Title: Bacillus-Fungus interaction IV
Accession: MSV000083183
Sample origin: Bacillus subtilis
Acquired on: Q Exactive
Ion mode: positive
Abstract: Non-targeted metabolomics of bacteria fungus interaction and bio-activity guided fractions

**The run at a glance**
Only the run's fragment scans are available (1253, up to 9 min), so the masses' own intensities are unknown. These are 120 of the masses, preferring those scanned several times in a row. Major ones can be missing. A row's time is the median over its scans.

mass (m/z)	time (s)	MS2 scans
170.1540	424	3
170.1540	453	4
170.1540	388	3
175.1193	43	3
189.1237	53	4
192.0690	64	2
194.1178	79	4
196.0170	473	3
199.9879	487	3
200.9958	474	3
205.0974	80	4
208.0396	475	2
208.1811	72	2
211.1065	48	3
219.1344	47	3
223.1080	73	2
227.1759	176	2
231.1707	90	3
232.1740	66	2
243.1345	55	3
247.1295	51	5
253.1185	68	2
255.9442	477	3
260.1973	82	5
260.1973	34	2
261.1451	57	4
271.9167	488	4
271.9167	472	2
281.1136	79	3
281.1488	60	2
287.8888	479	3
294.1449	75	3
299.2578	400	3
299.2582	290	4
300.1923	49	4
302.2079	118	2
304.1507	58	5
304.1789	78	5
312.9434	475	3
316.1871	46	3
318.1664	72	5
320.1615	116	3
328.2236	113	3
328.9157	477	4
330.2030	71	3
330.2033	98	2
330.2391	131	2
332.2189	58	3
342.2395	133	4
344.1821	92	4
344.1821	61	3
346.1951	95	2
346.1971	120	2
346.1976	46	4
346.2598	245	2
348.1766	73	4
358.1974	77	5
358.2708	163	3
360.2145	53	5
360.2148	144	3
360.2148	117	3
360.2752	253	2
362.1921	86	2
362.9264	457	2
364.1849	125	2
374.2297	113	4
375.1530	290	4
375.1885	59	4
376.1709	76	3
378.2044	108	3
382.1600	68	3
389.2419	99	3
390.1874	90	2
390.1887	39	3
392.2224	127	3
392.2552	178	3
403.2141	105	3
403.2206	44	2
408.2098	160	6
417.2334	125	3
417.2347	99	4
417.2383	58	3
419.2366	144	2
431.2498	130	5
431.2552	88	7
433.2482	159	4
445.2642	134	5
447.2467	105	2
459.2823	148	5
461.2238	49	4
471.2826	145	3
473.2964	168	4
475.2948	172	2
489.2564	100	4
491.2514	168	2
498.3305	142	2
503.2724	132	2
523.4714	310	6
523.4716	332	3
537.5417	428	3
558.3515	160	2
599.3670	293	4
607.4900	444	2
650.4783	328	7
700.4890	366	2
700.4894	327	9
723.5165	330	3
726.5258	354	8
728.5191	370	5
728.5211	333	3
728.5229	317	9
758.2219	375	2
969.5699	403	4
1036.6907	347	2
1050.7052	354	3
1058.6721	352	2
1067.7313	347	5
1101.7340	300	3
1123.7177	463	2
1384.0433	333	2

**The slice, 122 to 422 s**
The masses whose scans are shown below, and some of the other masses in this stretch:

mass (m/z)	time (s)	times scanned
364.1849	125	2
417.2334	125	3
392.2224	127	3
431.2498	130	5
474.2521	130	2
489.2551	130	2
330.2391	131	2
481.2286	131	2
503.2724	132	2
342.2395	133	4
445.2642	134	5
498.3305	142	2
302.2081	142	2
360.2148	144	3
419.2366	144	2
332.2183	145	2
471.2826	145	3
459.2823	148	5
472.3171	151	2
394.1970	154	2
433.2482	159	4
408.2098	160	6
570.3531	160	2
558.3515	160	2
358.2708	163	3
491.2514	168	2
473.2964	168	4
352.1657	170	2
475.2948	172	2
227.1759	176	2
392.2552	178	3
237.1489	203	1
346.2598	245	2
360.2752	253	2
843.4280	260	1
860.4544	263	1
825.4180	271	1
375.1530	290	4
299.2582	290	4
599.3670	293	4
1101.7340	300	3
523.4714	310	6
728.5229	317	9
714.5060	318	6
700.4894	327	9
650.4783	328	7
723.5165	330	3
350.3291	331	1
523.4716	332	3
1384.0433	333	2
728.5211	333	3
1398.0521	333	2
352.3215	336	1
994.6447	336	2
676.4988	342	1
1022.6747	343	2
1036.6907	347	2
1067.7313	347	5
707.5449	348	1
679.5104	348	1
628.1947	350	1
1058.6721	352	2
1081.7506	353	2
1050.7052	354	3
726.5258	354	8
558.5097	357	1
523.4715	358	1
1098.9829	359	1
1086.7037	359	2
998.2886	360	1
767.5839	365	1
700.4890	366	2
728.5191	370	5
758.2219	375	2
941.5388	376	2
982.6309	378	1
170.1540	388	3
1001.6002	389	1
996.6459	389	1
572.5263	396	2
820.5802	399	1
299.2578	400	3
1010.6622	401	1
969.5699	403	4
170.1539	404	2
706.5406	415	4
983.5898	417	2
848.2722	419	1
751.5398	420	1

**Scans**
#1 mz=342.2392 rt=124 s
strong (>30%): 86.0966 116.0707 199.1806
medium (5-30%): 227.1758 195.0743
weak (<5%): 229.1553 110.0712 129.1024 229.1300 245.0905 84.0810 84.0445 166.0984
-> Tentatively Ile-Ile-Pro, CCC(C)C(N)C(=O)NC(C(=O)N1CCCC1C(=O)O)C(C)CC or a related isomer (C17H31N3O4, [M+H]+). Likely class: Carboxylic acids and derivatives.
Ranked candidates for C17H31N3O4 [M+H]+: Ile-Ile-Pro, CCC(C)C(N)C(=O)NC(C(=O)N1CCCC1C(=O)O)C(C)CC, p=0.13; Ile-Leu-Pro, CCC(C)C(N)C(=O)NC(CC(C)C)C(=O)N1CCCC1C(=O)O, p=0.08; Leu-Ile-Pro, CCC(C)C(NC(=O)C(N)CC(C)C)C(=O)N1CCCC1C(=O)O, p=0.05; Leu-Leu-Pro, CC(C)CC(N)C(=O)NC(CC(C)C)C(=O)N1CCCC1C(=O)O, p=0.05; other, p=0.69
Peak formulas, by exact mass: 86.0966 C5H12N+; 116.0707 C5H10NO2+; 199.1806 C11H23N2O+; 227.1758 C12H23N2O2+

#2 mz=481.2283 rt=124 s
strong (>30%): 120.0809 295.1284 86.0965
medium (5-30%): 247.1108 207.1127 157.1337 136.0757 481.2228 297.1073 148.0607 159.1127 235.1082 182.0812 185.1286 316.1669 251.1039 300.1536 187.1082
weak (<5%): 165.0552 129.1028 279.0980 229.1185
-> Ion C22H33N4O8+, likely [M+H]+ of C22H32N4O8; structure open. Likely class: Polypeptides. This scan alone may not settle the call.
Peak formulas, by exact mass: 86.0965 C5H12N+; 120.0809 C8H10N+; 129.1028 C6H13N2O+; 136.0757 C8H10NO+; 148.0607 C5H10NO4+; 157.1337 C8H17N2O+; 159.1127 C7H15N2O2+; 165.0552 C9H9O3+; 182.0812 C9H12NO3+; 185.1286 C9H17N2O2+; 187.1082 C8H15N2O3+; 207.1127 C11H15N2O2+; 229.1185 C10H17N2O4+; 235.1082 C12H15N2O3+; 251.1039 C12H15N2O4+; 279.0980 C13H15N2O5+; 295.1284 C14H19N2O5+; 297.1073 C13H17N2O6+; 316.1669 C17H22N3O3+

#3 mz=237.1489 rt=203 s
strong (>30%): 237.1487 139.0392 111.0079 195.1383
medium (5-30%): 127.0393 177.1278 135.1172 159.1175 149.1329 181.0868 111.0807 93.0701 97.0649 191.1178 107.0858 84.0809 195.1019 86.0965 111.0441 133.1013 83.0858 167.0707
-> Mass differences fit C2H2O to 195.1383, C3H6 to 195.1019, C4H8 to 181.0868, C2H4O2 to 177.1278. Fragments with one fitting formula: 159.1175 C12H15+, 149.1329 C11H17+, 139.0392 C7H7O3+, 135.1172 C10H15+, 133.1013 C10H13+, 127.0393 C6H7O3+, 111.0807 C7H11O+, 111.0079 C5H3O3+, 107.0858 C8H11+, 97.0649 C6H9O+, 93.0701 C7H9+, 86.0965 C5H12N+, 84.0809 C5H10N+, 83.0858 C6H11+.

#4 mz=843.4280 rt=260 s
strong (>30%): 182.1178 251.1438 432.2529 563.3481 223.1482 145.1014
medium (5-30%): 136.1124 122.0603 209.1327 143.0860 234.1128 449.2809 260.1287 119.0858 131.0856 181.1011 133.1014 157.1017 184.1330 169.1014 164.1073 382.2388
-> Ion formula probably C44H63N2O14+.
Peak formulas, by exact mass: 119.0858 C9H11+; 122.0603 C7H8NO+; 131.0856 C10H11+; 133.1014 C10H13+; 136.1124 C9H14N+; 143.0860 C11H11+; 145.1014 C11H13+; 157.1017 C12H13+; 164.1073 C10H14NO+; 169.1014 C13H13+; 181.1011 C14H13+; 182.1178 C10H16NO2+; 184.1330 C10H18NO2+; 209.1327 C16H17+; 223.1482 C17H19+; 234.1128 C13H16NO3+; 251.1438 C18H19O+; 260.1287 C15H18NO3+; 382.2388 C24H32NO3+; 432.2529 C28H34NO3+; 449.2809 C28H37N2O3+; 563.3481 C34H47N2O5+

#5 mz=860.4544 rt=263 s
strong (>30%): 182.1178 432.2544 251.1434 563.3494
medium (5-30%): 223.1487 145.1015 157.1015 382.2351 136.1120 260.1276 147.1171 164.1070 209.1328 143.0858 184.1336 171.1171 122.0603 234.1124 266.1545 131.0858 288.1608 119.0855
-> Fragments with one fitting formula: 171.1171 C13H15+, 157.1015 C12H13+, 147.1171 C11H15+, 145.1015 C11H13+, 143.0858 C11H11+, 136.1120 C9H14N+, 131.0858 C10H11+, 122.0603 C7H8NO+, 119.0855 C9H11+.

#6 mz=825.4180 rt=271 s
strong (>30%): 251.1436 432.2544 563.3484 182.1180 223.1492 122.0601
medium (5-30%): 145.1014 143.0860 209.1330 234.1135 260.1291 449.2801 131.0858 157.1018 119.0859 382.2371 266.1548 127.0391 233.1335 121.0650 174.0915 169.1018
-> Fragments with one fitting formula: 169.1018 C13H13+, 157.1018 C12H13+, 145.1014 C11H13+, 143.0860 C11H11+, 131.0858 C10H11+, 127.0391 C6H7O3+, 121.0650 C8H9O+, 119.0859 C9H11+.

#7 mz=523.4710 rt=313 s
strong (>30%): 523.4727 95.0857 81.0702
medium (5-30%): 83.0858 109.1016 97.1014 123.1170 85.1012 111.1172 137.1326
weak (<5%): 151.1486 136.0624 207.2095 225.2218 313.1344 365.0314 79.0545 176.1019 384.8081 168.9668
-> Ion formula probably C33H63O4+.
Peak formulas, by exact mass: 79.0545 C6H7+; 81.0702 C6H9+; 83.0858 C6H11+; 85.1012 C6H13+; 95.0857 C7H11+; 97.1014 C7H13+; 109.1016 C8H13+; 111.1172 C8H15+; 123.1170 C9H15+; 137.1326 C10H17+; 151.1486 C11H19+; 225.2218 C15H29O+; 523.4727 precursor

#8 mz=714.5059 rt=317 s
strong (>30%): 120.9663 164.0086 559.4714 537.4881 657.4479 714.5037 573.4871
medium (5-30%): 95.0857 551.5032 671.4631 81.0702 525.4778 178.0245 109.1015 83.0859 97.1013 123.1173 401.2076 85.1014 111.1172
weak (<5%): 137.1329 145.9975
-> Composition C37H74NNaO8P+; not identified further. Likely class: Glycerophospholipids.
Peak formulas, by exact mass: 81.0702 C6H9+; 83.0859 C6H11+; 85.1014 C6H13+; 95.0857 C7H11+; 97.1013 C7H13+; 109.1015 C8H13+; 111.1172 C8H15+; 123.1173 C9H15+; 137.1329 C10H17+; 164.0086 C2H8NNaO4P+; 178.0245 C3H10NNaO4P+; 401.2076 C18H35NaO6P+; 573.4871 C35H66NaO4+; 657.4479 C34H67NaO8P+; 671.4631 C35H69NaO8P+; 714.5037 precursor

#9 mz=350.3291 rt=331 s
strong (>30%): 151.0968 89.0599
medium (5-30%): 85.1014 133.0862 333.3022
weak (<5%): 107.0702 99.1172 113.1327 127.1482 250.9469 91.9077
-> Tentatively 2-[2-(2-tridecoxyethoxy)ethoxy]ethanol, CCCCCCCCCCCCCOCCOCCOCCO or a related isomer (C19H40O4, [M+NH4]+). Likely class: Organooxygen compounds.
Peak formulas, by exact mass: 85.1014 C6H13+; 107.0702 C4H11O3+; 151.0968 C6H15O4+

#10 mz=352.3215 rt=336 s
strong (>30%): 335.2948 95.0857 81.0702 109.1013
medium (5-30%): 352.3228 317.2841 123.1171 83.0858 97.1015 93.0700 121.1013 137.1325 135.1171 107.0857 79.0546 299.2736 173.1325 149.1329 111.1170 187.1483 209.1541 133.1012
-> Tentatively the lipid FA 22:3 (C22H38O2, [M+NH4]+).
Peak formulas, by exact mass: 79.0546 C6H7+; 81.0702 C6H9+; 83.0858 C6H11+; 93.0700 C7H9+; 95.0857 C7H11+; 97.1015 C7H13+; 107.0857 C8H11+; 109.1013 C8H13+; 111.1170 C8H15+; 121.1013 C9H13+; 123.1171 C9H15+; 133.1012 C10H13+; 135.1171 C10H15+; 137.1325 C10H17+; 149.1329 C11H17+; 173.1325 C13H17+; 187.1483 C14H19+; 209.1541 C13H21O2+; 299.2736 C22H35+; 317.2841 C22H37O+; 335.2948 C22H39O2+; 352.3228 precursor

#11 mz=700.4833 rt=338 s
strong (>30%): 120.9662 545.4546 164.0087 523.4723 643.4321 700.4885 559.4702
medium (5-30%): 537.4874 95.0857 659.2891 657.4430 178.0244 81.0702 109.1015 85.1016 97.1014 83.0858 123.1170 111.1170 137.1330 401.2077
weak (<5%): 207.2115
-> Fragments with one fitting formula: 137.1330 C10H17+, 123.1170 C9H15+, 111.1170 C8H15+, 109.1015 C8H13+, 97.1014 C7H13+, 95.0857 C7H11+, 85.1016 C6H13+, 83.0858 C6H11+, 81.0702 C6H9+.

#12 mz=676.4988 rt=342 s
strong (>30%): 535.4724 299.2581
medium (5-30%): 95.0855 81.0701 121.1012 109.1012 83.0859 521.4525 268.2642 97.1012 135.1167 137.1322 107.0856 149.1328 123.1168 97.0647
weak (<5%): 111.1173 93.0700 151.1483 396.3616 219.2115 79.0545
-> Fragments with one fitting formula: 149.1328 C11H17+, 137.1322 C10H17+, 135.1167 C10H15+, 123.1168 C9H15+, 121.1012 C9H13+, 109.1012 C8H13+, 107.0856 C8H11+, 97.1012 C7H13+, 95.0855 C7H11+, 83.0859 C6H11+, 81.0701 C6H9+. Candidate ion formulas, none certain: C36H70NO10+, score 0.43.

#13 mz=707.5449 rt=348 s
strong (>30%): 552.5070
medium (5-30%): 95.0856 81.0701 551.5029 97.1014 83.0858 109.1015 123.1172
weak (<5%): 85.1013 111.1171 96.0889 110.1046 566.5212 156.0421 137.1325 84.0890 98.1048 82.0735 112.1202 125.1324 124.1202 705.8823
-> Ion formula probably C38H77NO8P+. The selected precursor is its M+1 isotope peak.

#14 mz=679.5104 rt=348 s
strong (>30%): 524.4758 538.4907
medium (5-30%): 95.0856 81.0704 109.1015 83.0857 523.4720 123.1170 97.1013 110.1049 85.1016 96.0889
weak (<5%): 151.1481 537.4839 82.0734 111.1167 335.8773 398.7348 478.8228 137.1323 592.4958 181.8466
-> Composition C36H73NO8P+; not identified further. Likely class: Glycerophospholipids. The selected precursor is its M+1 isotope peak.

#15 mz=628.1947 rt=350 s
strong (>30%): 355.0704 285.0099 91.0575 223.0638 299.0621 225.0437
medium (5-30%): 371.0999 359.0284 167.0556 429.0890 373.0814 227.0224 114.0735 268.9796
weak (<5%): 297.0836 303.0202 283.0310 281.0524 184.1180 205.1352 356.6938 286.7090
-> Reads as siloxane background ion.

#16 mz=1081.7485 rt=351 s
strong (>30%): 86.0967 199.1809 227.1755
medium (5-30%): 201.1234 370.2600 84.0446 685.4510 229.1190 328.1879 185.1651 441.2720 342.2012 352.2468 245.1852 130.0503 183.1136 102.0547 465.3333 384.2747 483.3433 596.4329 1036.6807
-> Ion C55H101N8O13+, likely [M+NH4]+ of C55H97N7O13; structure open.
Peak formulas, by exact mass: 84.0446 C4H6NO+; 86.0967 C5H12N+; 102.0547 C4H8NO2+; 130.0503 C5H8NO3+; 183.1136 C9H15N2O2+; 185.1651 C10H21N2O+; 199.1809 C11H23N2O+; 201.1234 C9H17N2O3+; 227.1755 C12H23N2O2+; 352.2468 C16H30N7O2+

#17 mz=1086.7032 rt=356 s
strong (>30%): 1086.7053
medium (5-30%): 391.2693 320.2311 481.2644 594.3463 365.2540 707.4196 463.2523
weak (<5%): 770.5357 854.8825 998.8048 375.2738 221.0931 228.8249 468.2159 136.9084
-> Ion C55H97N7NaO13+, likely [M+Na]+ of C55H97N7O13; structure open. Likely class: Peptidomimetics.

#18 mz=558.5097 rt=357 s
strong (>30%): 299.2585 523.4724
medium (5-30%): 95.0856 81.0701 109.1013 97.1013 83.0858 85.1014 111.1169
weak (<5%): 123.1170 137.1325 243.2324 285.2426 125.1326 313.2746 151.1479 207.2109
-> DG 15:0_15:0, C33H64O5, [M+NH4]+; diacylglycerol by its class-specific fragments.
Peak formulas, by exact mass: 81.0701 C6H9+; 83.0858 C6H11+; 85.1014 C6H13+; 95.0856 C7H11+; 97.1013 C7H13+; 109.1013 C8H13+; 111.1169 C8H15+; 123.1170 C9H15+; 299.2585 C18H35O3+; 523.4724 C33H63O4+

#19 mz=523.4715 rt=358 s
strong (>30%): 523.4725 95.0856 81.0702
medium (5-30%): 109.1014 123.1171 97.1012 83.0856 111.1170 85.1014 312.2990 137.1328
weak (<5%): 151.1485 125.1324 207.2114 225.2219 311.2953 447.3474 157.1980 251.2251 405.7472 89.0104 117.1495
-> Appears at about the same time as scan 18, and the two masses fit one molecule, C33H64O5, as [M+NH4]+ there and [M+H-H2O]+ here. That would make the ion C33H63O4+.
Peak formulas, by exact mass: 81.0702 C6H9+; 83.0856 C6H11+; 85.1014 C6H13+; 95.0856 C7H11+; 97.1012 C7H13+; 109.1014 C8H13+; 111.1170 C8H15+; 123.1171 C9H15+; 125.1324 C9H17+; 137.1328 C10H17+; 151.1485 C11H19+; 207.2114 C15H27+; 225.2219 C15H29O+; 311.2953 C20H39O2+; 523.4725 precursor

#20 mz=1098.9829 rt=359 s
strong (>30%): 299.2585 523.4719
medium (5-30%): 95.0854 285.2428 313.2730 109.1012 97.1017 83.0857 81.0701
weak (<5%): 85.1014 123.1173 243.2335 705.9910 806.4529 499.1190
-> Elutes with scan 18, and the two masses fit one molecule, C33H64O5, as [M+NH4]+ there and [2M+NH4]+ here. That would make the ion C66H132NO10+.
Peak formulas, by exact mass: 81.0701 C6H9+; 83.0857 C6H11+; 85.1014 C6H13+; 95.0854 C7H11+; 97.1017 C7H13+; 109.1012 C8H13+; 123.1173 C9H15+; 285.2428 C17H33O3+; 299.2585 C18H35O3+; 313.2730 C19H37O3+

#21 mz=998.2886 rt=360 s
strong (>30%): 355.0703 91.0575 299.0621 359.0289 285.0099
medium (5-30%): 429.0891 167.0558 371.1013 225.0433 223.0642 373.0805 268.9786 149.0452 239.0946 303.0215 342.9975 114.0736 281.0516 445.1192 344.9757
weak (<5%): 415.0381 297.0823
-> Reads as siloxane background ion.

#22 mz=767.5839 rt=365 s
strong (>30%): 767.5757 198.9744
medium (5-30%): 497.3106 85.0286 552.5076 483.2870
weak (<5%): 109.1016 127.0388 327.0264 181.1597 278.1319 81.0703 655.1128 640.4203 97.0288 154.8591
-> Fragments with one fitting formula: 109.1016 C8H13+, 97.0288 C5H5O2+, 85.0286 C4H5O2+, 81.0703 C6H9+.

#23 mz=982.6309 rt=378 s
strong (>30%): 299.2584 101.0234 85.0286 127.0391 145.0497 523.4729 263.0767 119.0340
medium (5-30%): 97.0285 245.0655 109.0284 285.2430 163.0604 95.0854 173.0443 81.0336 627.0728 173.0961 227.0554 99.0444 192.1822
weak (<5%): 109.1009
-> Fragments with one fitting formula: 127.0391 C6H7O3+, 101.0234 C4H5O3+, 99.0444 C5H7O2+, 97.0285 C5H5O2+, 95.0854 C7H11+, 85.0286 C4H5O2+, 81.0336 C5H5O+.

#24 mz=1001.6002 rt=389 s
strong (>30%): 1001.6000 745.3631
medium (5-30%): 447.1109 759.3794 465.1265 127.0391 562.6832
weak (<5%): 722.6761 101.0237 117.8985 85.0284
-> Fragments with one fitting formula: 101.0237 C4H5O3+, 85.0284 C4H5O2+.

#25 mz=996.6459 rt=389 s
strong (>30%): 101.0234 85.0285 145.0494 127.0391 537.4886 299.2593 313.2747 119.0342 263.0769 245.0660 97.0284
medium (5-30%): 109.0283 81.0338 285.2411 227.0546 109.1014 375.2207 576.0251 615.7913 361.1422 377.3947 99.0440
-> Fragments with one fitting formula: 127.0391 C6H7O3+, 109.1014 C8H13+, 101.0234 C4H5O3+, 85.0285 C4H5O2+, 81.0338 C5H5O+.

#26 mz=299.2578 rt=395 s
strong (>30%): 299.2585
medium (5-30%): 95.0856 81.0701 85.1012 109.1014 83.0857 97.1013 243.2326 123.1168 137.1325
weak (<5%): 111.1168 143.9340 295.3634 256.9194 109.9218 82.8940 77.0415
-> Tentatively the lipid MG 15:0 (C18H36O4, [M+H-H2O]+).
Peak formulas, by exact mass: 81.0701 C6H9+; 83.0857 C6H11+; 85.1012 C6H13+; 95.0856 C7H11+; 97.1013 C7H13+; 109.1014 C8H13+; 111.1168 C8H15+; 123.1168 C9H15+; 137.1325 C10H17+; 243.2326 C15H31O2+; 299.2585 precursor

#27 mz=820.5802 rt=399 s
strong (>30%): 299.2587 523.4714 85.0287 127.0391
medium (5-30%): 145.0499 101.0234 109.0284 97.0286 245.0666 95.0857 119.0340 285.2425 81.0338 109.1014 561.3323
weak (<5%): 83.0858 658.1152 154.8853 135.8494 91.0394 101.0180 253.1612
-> Fragments with one fitting formula: 127.0391 C6H7O3+, 109.1014 C8H13+, 101.0234 C4H5O3+, 97.0286 C5H5O2+, 95.0857 C7H11+, 85.0287 C4H5O2+, 81.0338 C5H5O+.

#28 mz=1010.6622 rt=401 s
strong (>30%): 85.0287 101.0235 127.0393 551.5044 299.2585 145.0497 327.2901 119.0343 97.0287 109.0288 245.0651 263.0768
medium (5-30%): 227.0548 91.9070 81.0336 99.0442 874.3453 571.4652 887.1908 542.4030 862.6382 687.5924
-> Fragments with one fitting formula: 127.0393 C6H7O3+, 109.0288 C6H5O2+, 101.0235 C4H5O3+, 99.0442 C5H7O2+, 97.0287 C5H5O2+, 85.0287 C4H5O2+, 81.0336 C5H5O+.

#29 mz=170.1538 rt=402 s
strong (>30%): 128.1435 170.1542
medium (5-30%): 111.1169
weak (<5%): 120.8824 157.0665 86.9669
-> Ion C10H20NO+, likely [M+H]+ of C10H19NO; structure open.
Ranked candidates for C10H19NO [M+H]+: 1-(azonan-1-yl)ethanone, CC(=O)N1CCCCCCCC1, p=0.17; other, p=0.83
Peak formulas, by exact mass: 111.1169 C8H15+; 128.1435 C8H18N+; 170.1542 precursor

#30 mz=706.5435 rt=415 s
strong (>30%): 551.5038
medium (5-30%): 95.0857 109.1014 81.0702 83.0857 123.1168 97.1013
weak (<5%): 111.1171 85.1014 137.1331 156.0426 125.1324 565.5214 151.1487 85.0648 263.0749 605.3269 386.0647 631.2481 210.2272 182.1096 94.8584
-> Fragments with one fitting formula: 123.1168 C9H15+, 109.1014 C8H13+, 97.1013 C7H13+, 95.0857 C7H11+, 83.0857 C6H11+, 81.0702 C6H9+. Candidate ion formulas, none certain: C38H76NO10+, score 0.27; C45H72NO5+, score 0.09.

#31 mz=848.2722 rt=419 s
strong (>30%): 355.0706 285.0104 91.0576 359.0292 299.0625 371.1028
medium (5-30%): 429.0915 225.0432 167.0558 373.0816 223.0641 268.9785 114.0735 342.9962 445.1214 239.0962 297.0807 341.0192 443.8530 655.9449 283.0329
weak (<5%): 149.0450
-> Reads as siloxane background ion.

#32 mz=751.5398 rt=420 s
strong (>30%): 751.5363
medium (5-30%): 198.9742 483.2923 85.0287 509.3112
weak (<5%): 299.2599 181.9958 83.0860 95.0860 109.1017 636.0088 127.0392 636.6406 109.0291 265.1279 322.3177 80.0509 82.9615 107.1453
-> Fragments with one fitting formula: 127.0392 C6H7O3+, 109.1017 C8H13+, 109.0291 C6H5O2+, 95.0860 C7H11+, 85.0287 C4H5O2+, 83.0860 C6H11+.

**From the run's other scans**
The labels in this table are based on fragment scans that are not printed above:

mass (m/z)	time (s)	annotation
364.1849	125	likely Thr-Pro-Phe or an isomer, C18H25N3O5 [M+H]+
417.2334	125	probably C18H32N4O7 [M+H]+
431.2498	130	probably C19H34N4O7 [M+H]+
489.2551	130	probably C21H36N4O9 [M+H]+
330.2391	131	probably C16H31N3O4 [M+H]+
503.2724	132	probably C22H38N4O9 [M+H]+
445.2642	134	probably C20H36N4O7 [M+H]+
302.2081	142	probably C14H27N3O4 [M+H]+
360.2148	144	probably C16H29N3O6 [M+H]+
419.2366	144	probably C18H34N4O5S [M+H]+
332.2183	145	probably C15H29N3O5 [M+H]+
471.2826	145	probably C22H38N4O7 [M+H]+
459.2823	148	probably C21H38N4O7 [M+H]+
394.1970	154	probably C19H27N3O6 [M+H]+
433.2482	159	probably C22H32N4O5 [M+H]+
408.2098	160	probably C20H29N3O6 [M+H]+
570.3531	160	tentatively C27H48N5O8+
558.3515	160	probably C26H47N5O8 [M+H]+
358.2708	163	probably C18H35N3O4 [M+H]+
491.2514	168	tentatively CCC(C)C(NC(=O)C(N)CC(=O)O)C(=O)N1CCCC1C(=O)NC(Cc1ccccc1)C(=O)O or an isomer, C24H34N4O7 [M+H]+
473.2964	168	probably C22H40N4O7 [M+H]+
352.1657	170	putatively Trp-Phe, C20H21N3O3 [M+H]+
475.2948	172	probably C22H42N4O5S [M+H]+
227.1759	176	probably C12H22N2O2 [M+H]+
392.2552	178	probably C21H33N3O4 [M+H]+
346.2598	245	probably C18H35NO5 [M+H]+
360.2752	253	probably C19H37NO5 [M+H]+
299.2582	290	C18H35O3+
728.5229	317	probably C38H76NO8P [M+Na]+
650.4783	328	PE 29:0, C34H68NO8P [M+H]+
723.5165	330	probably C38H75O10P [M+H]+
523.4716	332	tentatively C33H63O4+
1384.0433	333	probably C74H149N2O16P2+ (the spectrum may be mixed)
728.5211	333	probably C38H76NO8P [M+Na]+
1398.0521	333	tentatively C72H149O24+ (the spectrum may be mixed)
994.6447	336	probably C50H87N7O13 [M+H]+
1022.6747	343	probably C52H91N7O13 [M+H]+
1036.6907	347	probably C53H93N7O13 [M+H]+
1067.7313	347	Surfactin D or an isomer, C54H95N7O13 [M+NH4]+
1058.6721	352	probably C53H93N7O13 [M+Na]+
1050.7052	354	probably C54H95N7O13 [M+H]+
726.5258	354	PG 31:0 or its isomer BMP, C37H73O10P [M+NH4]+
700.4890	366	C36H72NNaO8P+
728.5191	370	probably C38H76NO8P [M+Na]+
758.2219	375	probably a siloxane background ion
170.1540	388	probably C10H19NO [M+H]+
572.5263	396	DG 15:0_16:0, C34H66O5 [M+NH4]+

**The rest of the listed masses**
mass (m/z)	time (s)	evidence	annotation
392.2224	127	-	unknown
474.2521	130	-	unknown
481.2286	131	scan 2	probably C22H32N4O8 [M+H]+
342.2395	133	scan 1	tentatively Ile-Ile-Pro or an isomer, C17H31N3O4 [M+H]+
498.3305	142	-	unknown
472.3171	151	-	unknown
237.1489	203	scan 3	unknown
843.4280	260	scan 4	tentatively C44H63N2O14+
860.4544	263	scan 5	unknown
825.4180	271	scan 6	unknown
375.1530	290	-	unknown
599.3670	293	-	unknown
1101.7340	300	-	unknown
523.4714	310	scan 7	tentatively C33H63O4+
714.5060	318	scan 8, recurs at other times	C37H74NNaO8P+ (perhaps background, or a peak's tail)
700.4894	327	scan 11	unknown
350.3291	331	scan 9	tentatively 2-[2-(2-tridecoxyethoxy)ethoxy]ethanol or an isomer, C19H40O4 [M+NH4]+, usually a lab contaminant
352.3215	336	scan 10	tentatively FA 22:3, C22H38O2 [M+NH4]+
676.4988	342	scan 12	unknown
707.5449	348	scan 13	perhaps an isotope peak of C38H77NO8P+
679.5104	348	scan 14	perhaps an isotope peak of C36H73NO8P+
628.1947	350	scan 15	probably a siloxane background ion
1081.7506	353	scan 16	probably C55H97N7O13 [M+NH4]+
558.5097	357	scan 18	DG 15:0_15:0, C33H64O5 [M+NH4]+
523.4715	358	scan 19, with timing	probably [M+H-H2O]+ of the molecule that gives 558.5097 (DG 15:0_15:0)
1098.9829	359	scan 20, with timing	probably [2M+NH4]+ of the molecule that gives 558.5097 (DG 15:0_15:0)
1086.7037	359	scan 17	probably C55H97N7O13 [M+Na]+
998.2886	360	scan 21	probably a siloxane background ion
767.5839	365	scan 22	unknown
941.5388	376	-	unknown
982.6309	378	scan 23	unknown
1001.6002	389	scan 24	unknown
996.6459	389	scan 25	unknown
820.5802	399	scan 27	unknown
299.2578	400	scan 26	tentatively MG 15:0, C18H36O4 [M+H-H2O]+
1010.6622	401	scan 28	unknown
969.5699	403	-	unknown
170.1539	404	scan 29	probably C10H19NO [M+H]+
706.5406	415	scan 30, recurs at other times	unknown (perhaps background, or a peak's tail)
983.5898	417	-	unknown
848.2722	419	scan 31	probably a siloxane background ion
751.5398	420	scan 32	unknown

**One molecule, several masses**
- At 357 s, 3 masses probably come from one molecule, DG 15:0_15:0 (C33H64O5): 558.5097 [M+NH4]+, 523.4715 [M+H-H2O]+ and 1098.9829 [2M+NH4]+.